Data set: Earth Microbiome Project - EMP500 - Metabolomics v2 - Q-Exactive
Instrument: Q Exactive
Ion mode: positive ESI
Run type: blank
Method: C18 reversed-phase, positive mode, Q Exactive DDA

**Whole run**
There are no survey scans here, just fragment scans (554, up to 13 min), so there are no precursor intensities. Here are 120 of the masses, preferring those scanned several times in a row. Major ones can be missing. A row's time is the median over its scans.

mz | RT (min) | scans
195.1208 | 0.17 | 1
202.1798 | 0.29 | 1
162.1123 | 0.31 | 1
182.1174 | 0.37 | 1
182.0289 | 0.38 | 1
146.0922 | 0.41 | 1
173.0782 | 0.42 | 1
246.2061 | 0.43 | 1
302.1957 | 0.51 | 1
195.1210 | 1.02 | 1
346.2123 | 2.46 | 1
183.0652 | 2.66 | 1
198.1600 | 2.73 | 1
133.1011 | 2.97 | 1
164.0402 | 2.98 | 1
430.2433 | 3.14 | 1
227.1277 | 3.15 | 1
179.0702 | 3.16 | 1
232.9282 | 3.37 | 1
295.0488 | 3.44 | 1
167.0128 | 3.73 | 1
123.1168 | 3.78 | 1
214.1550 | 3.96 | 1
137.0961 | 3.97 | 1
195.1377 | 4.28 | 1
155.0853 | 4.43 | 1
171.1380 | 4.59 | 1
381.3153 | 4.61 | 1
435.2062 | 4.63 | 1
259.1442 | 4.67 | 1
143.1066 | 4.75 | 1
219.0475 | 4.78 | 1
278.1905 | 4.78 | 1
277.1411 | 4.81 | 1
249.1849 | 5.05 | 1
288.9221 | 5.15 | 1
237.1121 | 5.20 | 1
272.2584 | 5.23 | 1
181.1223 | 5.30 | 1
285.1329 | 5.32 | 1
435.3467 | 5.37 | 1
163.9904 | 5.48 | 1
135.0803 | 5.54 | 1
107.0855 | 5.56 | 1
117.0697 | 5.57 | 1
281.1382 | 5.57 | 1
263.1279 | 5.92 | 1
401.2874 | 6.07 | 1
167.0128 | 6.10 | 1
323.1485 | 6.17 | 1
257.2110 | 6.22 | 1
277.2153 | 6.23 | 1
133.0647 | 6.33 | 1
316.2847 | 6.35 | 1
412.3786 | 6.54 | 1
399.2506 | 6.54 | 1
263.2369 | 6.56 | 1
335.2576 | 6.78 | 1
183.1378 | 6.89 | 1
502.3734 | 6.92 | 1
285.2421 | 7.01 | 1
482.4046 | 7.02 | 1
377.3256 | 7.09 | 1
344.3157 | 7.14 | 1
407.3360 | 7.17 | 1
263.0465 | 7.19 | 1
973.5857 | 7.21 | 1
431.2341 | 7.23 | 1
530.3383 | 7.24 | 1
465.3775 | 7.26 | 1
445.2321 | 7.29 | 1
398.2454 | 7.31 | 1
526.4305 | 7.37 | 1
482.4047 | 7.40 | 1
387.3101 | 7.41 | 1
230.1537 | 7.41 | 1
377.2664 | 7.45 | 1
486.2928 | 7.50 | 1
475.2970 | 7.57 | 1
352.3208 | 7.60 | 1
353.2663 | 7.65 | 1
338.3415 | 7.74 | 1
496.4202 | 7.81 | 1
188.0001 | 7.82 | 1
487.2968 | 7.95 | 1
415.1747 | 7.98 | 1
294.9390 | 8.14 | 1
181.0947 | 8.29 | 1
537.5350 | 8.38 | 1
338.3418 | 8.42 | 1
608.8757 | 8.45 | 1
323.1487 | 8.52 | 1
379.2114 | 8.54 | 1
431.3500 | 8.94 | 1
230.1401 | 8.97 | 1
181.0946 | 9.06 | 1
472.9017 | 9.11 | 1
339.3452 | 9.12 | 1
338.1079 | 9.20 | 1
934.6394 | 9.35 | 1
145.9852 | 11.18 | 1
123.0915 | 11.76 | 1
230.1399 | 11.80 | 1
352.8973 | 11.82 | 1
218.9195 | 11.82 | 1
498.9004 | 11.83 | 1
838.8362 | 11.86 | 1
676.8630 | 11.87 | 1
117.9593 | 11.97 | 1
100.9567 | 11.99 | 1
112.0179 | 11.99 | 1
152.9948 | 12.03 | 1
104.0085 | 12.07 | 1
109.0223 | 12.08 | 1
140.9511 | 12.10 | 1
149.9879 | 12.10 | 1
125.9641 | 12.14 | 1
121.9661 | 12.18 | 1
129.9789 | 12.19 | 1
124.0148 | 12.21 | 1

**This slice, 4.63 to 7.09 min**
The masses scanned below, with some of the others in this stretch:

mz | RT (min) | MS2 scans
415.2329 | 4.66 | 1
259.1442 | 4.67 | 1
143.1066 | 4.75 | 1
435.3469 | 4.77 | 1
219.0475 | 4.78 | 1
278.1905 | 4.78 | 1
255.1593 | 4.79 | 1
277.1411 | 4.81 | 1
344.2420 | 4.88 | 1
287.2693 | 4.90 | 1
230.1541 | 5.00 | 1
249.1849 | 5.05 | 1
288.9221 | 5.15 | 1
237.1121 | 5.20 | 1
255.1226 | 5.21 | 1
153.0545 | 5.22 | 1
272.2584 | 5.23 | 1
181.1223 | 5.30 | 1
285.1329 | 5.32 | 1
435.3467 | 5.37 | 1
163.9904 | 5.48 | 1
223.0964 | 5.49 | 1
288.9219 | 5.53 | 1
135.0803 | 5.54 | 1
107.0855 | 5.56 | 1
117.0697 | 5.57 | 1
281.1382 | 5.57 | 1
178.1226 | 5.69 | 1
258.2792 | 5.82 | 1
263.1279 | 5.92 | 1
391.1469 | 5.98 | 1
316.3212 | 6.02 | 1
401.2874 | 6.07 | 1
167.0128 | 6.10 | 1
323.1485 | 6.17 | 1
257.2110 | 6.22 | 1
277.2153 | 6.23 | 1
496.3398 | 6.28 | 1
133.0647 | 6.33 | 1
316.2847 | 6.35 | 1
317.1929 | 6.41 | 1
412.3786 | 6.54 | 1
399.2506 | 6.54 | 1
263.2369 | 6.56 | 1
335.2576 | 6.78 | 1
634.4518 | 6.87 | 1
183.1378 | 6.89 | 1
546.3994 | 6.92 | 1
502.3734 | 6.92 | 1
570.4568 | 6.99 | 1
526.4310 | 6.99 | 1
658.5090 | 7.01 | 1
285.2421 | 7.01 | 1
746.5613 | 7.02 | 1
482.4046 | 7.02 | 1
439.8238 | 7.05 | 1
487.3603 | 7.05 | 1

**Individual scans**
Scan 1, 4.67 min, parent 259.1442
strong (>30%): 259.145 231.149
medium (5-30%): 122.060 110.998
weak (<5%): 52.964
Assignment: Tentative composition C15H19N2O2+.
Peaks:
  259.145 C15H19N2O2+ (precursor)
  231.149 C14H19N2O+ loss of CO
  122.060 C7H8NO+

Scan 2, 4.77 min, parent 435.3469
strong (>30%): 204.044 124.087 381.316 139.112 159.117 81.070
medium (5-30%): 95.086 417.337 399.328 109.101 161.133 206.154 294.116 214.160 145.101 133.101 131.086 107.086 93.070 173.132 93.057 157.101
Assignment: Tentative composition C27H47O4+. Likely class: Steroids and steroid derivatives.
Peaks:
  417.337 C27H45O3+ loss of H2O
  381.316 C27H41O+ loss of 3 H2O
  173.132 C13H17+
  161.133 C12H17+
  159.117 C12H15+
  157.101 C12H13+
  145.101 C11H13+
  139.112 C9H15O+
  133.101 C10H13+
  131.086 C10H11+
  109.101 C8H13+
  107.086 C8H11+
  95.086 C7H11+
  93.070 C7H9+
  81.070 C6H9+
Possible structures for C27H46O4 [M+H]+ (probability):
  cholest-7-en-3beta,5alpha,6alpha,9alpha-tetrol, CC(C)CCCC(C)C1CCC2C3=CC(O)C4(O)CC(O)CCC4(C)C3(O)CCC21C, p=7%
  3beta,7beta-Dihydroxy-5beta-cholestan-26-oic acid, CC(CCCC(C)C1CCC2C3C(O)CC4CC(O)CCC4(C)C3CCC12C)C(=O)O, p=3%
  none of these, p=90%

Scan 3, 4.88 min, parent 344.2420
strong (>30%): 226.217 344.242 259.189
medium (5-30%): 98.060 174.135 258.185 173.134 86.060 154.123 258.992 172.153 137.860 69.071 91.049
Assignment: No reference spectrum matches. Formula: undetermined. By mass alone: 154.123 C9H16NO+, 98.060 C5H8NO+, 86.060 C4H8NO+.

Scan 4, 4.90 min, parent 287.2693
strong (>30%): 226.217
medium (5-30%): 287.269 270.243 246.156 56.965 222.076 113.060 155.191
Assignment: Ion C16H35N2O2+, likely [M+H]+ of C16H34N2O2; structure open. This scan alone may not settle the call.
Peaks:
  287.269 C16H35N2O2+ (precursor)
  270.243 C16H32NO2+ loss of NH3
  226.217 C14H28NO+ loss of C2H7NO
  113.060 C6H9O2+

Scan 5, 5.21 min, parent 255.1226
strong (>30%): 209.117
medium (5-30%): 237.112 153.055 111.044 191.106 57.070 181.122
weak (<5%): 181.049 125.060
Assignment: Ion C13H19O5+, likely [M+H]+ of C13H18O5; structure open.
Peaks:
  237.112 C13H17O4+ loss of H2O
  209.117 C12H17O3+ loss of CH2O2
  191.106 C12H15O2+ loss of CH2O2 + H2O
  181.122 C11H17O2+ loss of C2H2O3
  181.049 C9H9O4+ loss of C4H10O
  153.055 C8H9O3+
  111.044 C6H7O2+
  57.070 C4H9+
Possible structures for C13H18O5 [M+H]+ (probability):
  CC(=O)C(CC(=O)O)C1=C(O)CC(C)(C)CC1=O, p=26%
  CC1(C)CC(=O)C(=C(O)CCCC(=O)O)C(=O)C1, p=22%
  CC1(C)CC2(C)CC(=O)C1C(C(=O)O)C2C(=O)O, p=9%
  none of these, p=43%

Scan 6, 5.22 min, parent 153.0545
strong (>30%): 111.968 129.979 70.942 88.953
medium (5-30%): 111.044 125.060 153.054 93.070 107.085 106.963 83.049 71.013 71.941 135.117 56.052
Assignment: Ion formula C8H9O3+; adduct and structure open. Some main peaks are unassigned, so the spectrum may be mixed.

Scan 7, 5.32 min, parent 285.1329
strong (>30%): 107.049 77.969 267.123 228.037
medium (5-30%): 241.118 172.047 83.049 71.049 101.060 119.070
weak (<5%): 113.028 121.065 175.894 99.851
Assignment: Ion C14H21O6+, likely [M+H]+ of C14H20O6; structure open. Likely class: Fatty Acyls.
Peaks:
  267.123 C14H19O5+ loss of H2O
  119.070 C5H11O3+
  107.049 C7H7O+
  101.060 C5H9O2+
  83.049 C5H7O+
  71.049 C4H7O+
Possible structures for C14H20O6 [M+H]+ (probability):
  O=C(CCc1ccc(O)cc1)OCC(CO)(CO)CO (in silico), p=18%
  none of these, p=82%

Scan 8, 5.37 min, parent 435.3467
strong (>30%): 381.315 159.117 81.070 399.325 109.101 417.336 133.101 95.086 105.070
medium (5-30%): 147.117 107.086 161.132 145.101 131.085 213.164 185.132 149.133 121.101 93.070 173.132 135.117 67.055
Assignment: Ion formula C27H47O4+; adduct and structure open. Likely class: Steroids and steroid derivatives.
Peaks:
  417.336 C27H45O3+ loss of H2O
  399.325 C27H43O2+ loss of 2 H2O
  381.315 C27H41O+ loss of 3 H2O
  213.164 C16H21+
  185.132 C14H17+
  173.132 C13H17+
  161.132 C12H17+
  159.117 C12H15+
  149.133 C11H17+
  147.117 C11H15+
  145.101 C11H13+
  135.117 C10H15+
  133.101 C10H13+
  131.085 C10H11+
  121.101 C9H13+
  109.101 C8H13+
  107.086 C8H11+
  105.070 C8H9+
  95.086 C7H11+
  93.070 C7H9+
  81.070 C6H9+
  67.055 C5H7+

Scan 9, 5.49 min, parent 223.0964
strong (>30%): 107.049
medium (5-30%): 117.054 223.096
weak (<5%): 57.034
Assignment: Ion C12H15O4+, likely [M+H]+ of C12H14O4; structure open.
Peaks:
  223.096 C12H15O4+ (precursor)
  117.054 C5H9O3+
  107.049 C7H7O+
  57.034 C3H5O+

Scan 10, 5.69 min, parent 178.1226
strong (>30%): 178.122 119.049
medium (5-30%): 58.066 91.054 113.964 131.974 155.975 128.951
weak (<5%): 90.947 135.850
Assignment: Ion formula C11H16NO+; adduct and structure open. This scan alone may not settle the call.
Peaks:
  178.122 C11H16NO+ (precursor)
  119.049 C8H7O+ loss of C3H9N
  91.054 C7H7+ loss of C4H9NO
  58.066 C3H8N+
Possible structures for C11H16NO [M]+ (probability):
  (2-formylphenyl)methyl-trimethylazanium, C[N+](C)(C)Cc1ccccc1C=O, p=25%
  trimethyl(phenacyl)azanium, C[N+](C)(C)CC(=O)c1ccccc1, p=15%
  (3-formylphenyl)methyl-trimethylazanium, C[N+](C)(C)Cc1cccc(C=O)c1, p=9%
  (4-formylphenyl)methyl-trimethylazanium, C[N+](C)(C)Cc1ccc(C=O)cc1, p=6%
  none of these, p=45%

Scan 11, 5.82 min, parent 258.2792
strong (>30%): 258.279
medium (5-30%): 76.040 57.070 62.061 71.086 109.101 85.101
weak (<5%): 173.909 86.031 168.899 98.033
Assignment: Tentative composition C16H36NO+.
Peaks:
  258.279 C16H36NO+ (precursor)
  109.101 C8H13+
  85.101 C6H13+
  71.086 C5H11+
  62.061 C2H8NO+
  57.070 C4H9+

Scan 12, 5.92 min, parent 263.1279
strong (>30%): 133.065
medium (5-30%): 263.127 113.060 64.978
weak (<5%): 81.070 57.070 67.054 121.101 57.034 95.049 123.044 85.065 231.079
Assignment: Ion formula C15H19O4+; adduct and structure open. Likely class: Benzene and substituted derivatives.
Peaks:
  263.127 C15H19O4+ (precursor)
  133.065 C9H9O+
  121.101 C9H13+
  113.060 C6H9O2+
  95.049 C6H7O+
  81.070 C6H9+
  67.054 C5H7+
  57.070 C4H9+
  57.034 C3H5O+

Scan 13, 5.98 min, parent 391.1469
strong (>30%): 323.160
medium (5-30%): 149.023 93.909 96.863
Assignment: Tentative composition C15H19N8O5+. This scan alone may not settle the call.

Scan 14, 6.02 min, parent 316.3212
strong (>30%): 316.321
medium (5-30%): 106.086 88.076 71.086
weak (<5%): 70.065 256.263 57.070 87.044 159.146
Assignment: Ion formula C19H42NO2+; adduct and structure open.
Peaks:
  316.321 C19H42NO2+ (precursor)
  256.263 C16H34NO+ loss of C3H8O
  87.044 C4H7O2+
  71.086 C5H11+
  57.070 C4H9+

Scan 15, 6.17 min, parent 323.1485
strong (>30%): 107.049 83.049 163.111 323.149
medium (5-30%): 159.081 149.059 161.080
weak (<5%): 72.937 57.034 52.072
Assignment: Tentative composition C17H23O6+. Possibly formed in the source.
Peaks:
  323.149 C17H23O6+ (precursor)
  163.111 C11H15O+
  161.080 C7H13O4+
  159.081 C11H11O+
  149.059 C9H9O2+
  107.049 C7H7O+
  83.049 C5H7O+
  57.034 C3H5O+

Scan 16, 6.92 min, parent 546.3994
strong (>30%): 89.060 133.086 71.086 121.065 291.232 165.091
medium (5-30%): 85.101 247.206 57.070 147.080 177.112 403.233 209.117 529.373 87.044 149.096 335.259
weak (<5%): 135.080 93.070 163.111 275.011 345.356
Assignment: Tentatively CCCCCCCCCc1ccc(OCCOCCOCCOCCOCCOCCOCCO)cc1 or a related isomer (C29H52O8, [M+NH4]+). Likely class: Benzene and substituted derivatives.
Peaks:
  529.373 C29H53O8+ loss of NH3
  403.233 C20H35O8+
  291.232 C19H31O2+
  247.206 C17H27O+
  209.117 C12H17O3+
  165.091 C10H13O2+
  163.111 C11H15O+
  149.096 C10H13O+
  147.080 C10H11O+
  135.080 C9H11O+
  121.065 C8H9O+
  93.070 C7H9+
  87.044 C4H7O2+
  85.101 C6H13+
  71.086 C5H11+
  57.070 C4H9+
Possible structures for C29H52O8 [M+NH4]+ (probability):
  CCCCCCCCCc1ccc(OCCOCCOCCOCCOCCOCCOCCO)cc1, p=22%
  CCCCCCC(C)(C)c1ccc(OCCOCCOCCOCCOCCOCCOCCO)cc1, p=18%
  none of these, p=60%

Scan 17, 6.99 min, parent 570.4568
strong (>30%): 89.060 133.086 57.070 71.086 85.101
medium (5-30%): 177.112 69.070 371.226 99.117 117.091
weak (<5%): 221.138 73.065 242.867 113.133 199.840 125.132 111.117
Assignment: Tentatively CCCCCCCCCCCCCOCCOCCOCCOCCOCCOCCOCCOCCO or a related isomer (C29H60O9, [M+NH4]+). Likely class: Organooxygen compounds.
Peaks:
  221.138 C10H21O5+
  177.112 C8H17O4+
  133.086 C6H13O3+
  117.091 C6H13O2+
  99.117 C7H15+
  89.060 C4H9O2+
  85.101 C6H13+
  73.065 C4H9O+
  71.086 C5H11+
  69.070 C5H9+
  57.070 C4H9+
Possible structures for C29H60O9 [M+NH4]+ (probability):
  CCCCCCCCCCCCCOCCOCCOCCOCCOCCOCCOCCOCCO, p=41%
  CC(C)CCCCCCCCCCOCCOCCOCCOCCOCCOCCOCCOCCO, p=10%
  none of these, p=49%

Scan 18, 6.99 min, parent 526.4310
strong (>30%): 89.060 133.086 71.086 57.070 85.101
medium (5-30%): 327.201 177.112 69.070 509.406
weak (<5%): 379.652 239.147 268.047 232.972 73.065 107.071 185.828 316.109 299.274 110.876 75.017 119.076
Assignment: Tentatively CCCCCCCCCCCCCOCCOCCOCCOCCOCCOCCOCCO or a related isomer (C27H56O8, [M+NH4]+). Likely class: Organooxygen compounds.
Peaks:
  509.406 C27H57O8+ loss of NH3
  327.201 C14H31O8+
  107.071 C4H11O3+
  85.101 C6H13+
  73.065 C4H9O+
  71.086 C5H11+
  69.070 C5H9+
  57.070 C4H9+

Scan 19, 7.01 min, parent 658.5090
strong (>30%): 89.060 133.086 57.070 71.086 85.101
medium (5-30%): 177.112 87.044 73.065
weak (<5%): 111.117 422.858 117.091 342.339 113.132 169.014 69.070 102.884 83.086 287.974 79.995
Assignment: Tentatively C13-Alcohol-10-ethoxylate, CCCCCCCCCCCCCOCCOCCOCCOCCOCCOCCOCCOCCOCCOCCO or a related isomer (C33H68O11, [M+NH4]+). Likely class: Organooxygen compounds.
Peaks:
  177.112 C8H17O4+
  133.086 C6H13O3+
  89.060 C4H9O2+
  87.044 C4H7O2+
  85.101 C6H13+
  73.065 C4H9O+
  71.086 C5H11+
  57.070 C4H9+
Possible structures for C33H68O11 [M+NH4]+ (probability):
  C13-Alcohol-10-ethoxylate, CCCCCCCCCCCCCOCCOCCOCCOCCOCCOCCOCCOCCOCCOCCO, p=38%
  CC(C)CCCCCCCCCCOCCOCCOCCOCCOCCOCCOCCOCCOCCOCCO, p=4%
  none of these, p=58%

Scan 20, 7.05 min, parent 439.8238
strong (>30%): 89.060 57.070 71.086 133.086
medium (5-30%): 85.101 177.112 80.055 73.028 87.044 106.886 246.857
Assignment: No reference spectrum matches. Formula: undetermined. By mass alone: 133.086 C6H13O3+, 89.060 C4H9O2+, 87.044 C4H7O2+, 85.101 C6H13+, 73.028 C3H5O2+, 71.086 C5H11+, 57.070 C4H9+. Often a marker: 133.086 (polyethylene glycol unit), 89.060 (polyethylene glycol unit); isomers are possible.

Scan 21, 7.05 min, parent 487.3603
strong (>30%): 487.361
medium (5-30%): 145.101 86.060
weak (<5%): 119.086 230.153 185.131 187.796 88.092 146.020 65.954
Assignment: Ion formula C25H52NaO7+; adduct and structure open. This ion alone may not settle the call.

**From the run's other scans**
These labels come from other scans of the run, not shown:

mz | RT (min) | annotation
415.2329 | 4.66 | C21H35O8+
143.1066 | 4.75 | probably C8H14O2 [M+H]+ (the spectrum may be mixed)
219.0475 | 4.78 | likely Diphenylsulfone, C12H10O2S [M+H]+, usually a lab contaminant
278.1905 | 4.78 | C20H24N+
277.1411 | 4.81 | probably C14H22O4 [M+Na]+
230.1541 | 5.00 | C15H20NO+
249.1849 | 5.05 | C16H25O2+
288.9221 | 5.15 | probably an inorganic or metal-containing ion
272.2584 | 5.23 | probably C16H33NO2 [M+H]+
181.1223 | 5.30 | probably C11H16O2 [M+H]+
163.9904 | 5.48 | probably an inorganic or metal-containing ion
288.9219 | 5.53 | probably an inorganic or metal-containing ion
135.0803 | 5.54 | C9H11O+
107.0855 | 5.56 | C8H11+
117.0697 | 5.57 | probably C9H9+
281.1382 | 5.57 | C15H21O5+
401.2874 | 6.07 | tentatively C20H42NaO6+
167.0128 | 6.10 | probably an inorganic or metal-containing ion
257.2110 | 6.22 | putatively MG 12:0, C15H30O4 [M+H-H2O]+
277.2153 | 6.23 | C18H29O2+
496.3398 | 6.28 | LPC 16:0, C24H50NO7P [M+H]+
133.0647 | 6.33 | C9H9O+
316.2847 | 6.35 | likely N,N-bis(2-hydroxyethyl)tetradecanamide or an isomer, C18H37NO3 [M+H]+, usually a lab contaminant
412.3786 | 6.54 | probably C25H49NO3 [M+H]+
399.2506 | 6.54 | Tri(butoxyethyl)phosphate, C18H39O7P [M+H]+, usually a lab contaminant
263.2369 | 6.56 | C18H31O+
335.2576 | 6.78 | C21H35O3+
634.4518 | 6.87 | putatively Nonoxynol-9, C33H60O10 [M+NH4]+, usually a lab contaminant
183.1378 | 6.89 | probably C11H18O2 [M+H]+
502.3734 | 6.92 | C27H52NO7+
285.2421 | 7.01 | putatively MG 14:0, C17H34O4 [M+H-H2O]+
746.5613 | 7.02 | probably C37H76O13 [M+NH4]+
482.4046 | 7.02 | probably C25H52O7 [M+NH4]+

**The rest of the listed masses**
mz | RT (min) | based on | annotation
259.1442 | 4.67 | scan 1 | tentatively C15H19N2O2+
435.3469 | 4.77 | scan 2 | tentatively C27H47O4+
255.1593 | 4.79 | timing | probably [M+H]+ of the molecule that gives 277.1411 (C14H22O4)
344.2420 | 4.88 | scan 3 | unknown
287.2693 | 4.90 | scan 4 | probably C16H34N2O2 [M+H]+
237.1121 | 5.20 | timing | probably [M+H-H2O]+ of the molecule that gives 255.1226 (C13H18O5)
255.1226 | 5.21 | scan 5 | probably C13H18O5 [M+H]+
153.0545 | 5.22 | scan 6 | probably C8H9O3+ (the spectrum may be mixed)
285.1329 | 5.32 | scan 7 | probably C14H20O6 [M+H]+
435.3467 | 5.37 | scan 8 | C27H47O4+
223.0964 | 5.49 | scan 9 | probably C12H14O4 [M+H]+
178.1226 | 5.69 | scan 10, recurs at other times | probably C11H16NO+ (perhaps background, or a peak's tail)
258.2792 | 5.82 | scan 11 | tentatively C16H36NO+
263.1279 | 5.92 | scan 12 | C15H19O4+
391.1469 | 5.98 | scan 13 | tentatively C15H19N8O5+
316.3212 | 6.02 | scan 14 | C19H42NO2+
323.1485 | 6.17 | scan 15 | tentatively C17H23O6+
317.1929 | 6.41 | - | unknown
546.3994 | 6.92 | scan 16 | tentatively CCCCCCCCCc1ccc(OCCOCCOCCOCCOCCOCCOCCO)cc1 or an isomer, C29H52O8 [M+NH4]+, usually a lab contaminant
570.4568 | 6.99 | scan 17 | tentatively CCCCCCCCCCCCCOCCOCCOCCOCCOCCOCCOCCOCCO or an isomer, C29H60O9 [M+NH4]+, usually a lab contaminant
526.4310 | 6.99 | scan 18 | tentatively CCCCCCCCCCCCCOCCOCCOCCOCCOCCOCCOCCO or an isomer, C27H56O8 [M+NH4]+, usually a lab contaminant
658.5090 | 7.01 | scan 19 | tentatively C13-Alcohol-10-ethoxylate or an isomer, C33H68O11 [M+NH4]+, usually a lab contaminant
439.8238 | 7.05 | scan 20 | unknown
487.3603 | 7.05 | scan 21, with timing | probably [M+Na]+ of the molecule that gives 482.4046 (C25H52O7)

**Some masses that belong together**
- At 4.81 min, 2 masses probably come from one molecule, C14H22O4: 277.1411 [M+Na]+ and 255.1593 [M+H]+.
- At 5.21 min, 2 masses probably come from one molecule, C13H18O5: 255.1226 [M+H]+ and 237.1121 [M+H-H2O]+.
- At 7.02 min, 2 masses probably come from one molecule, C25H52O7: 482.4046 [M+NH4]+ and 487.3603 [M+Na]+.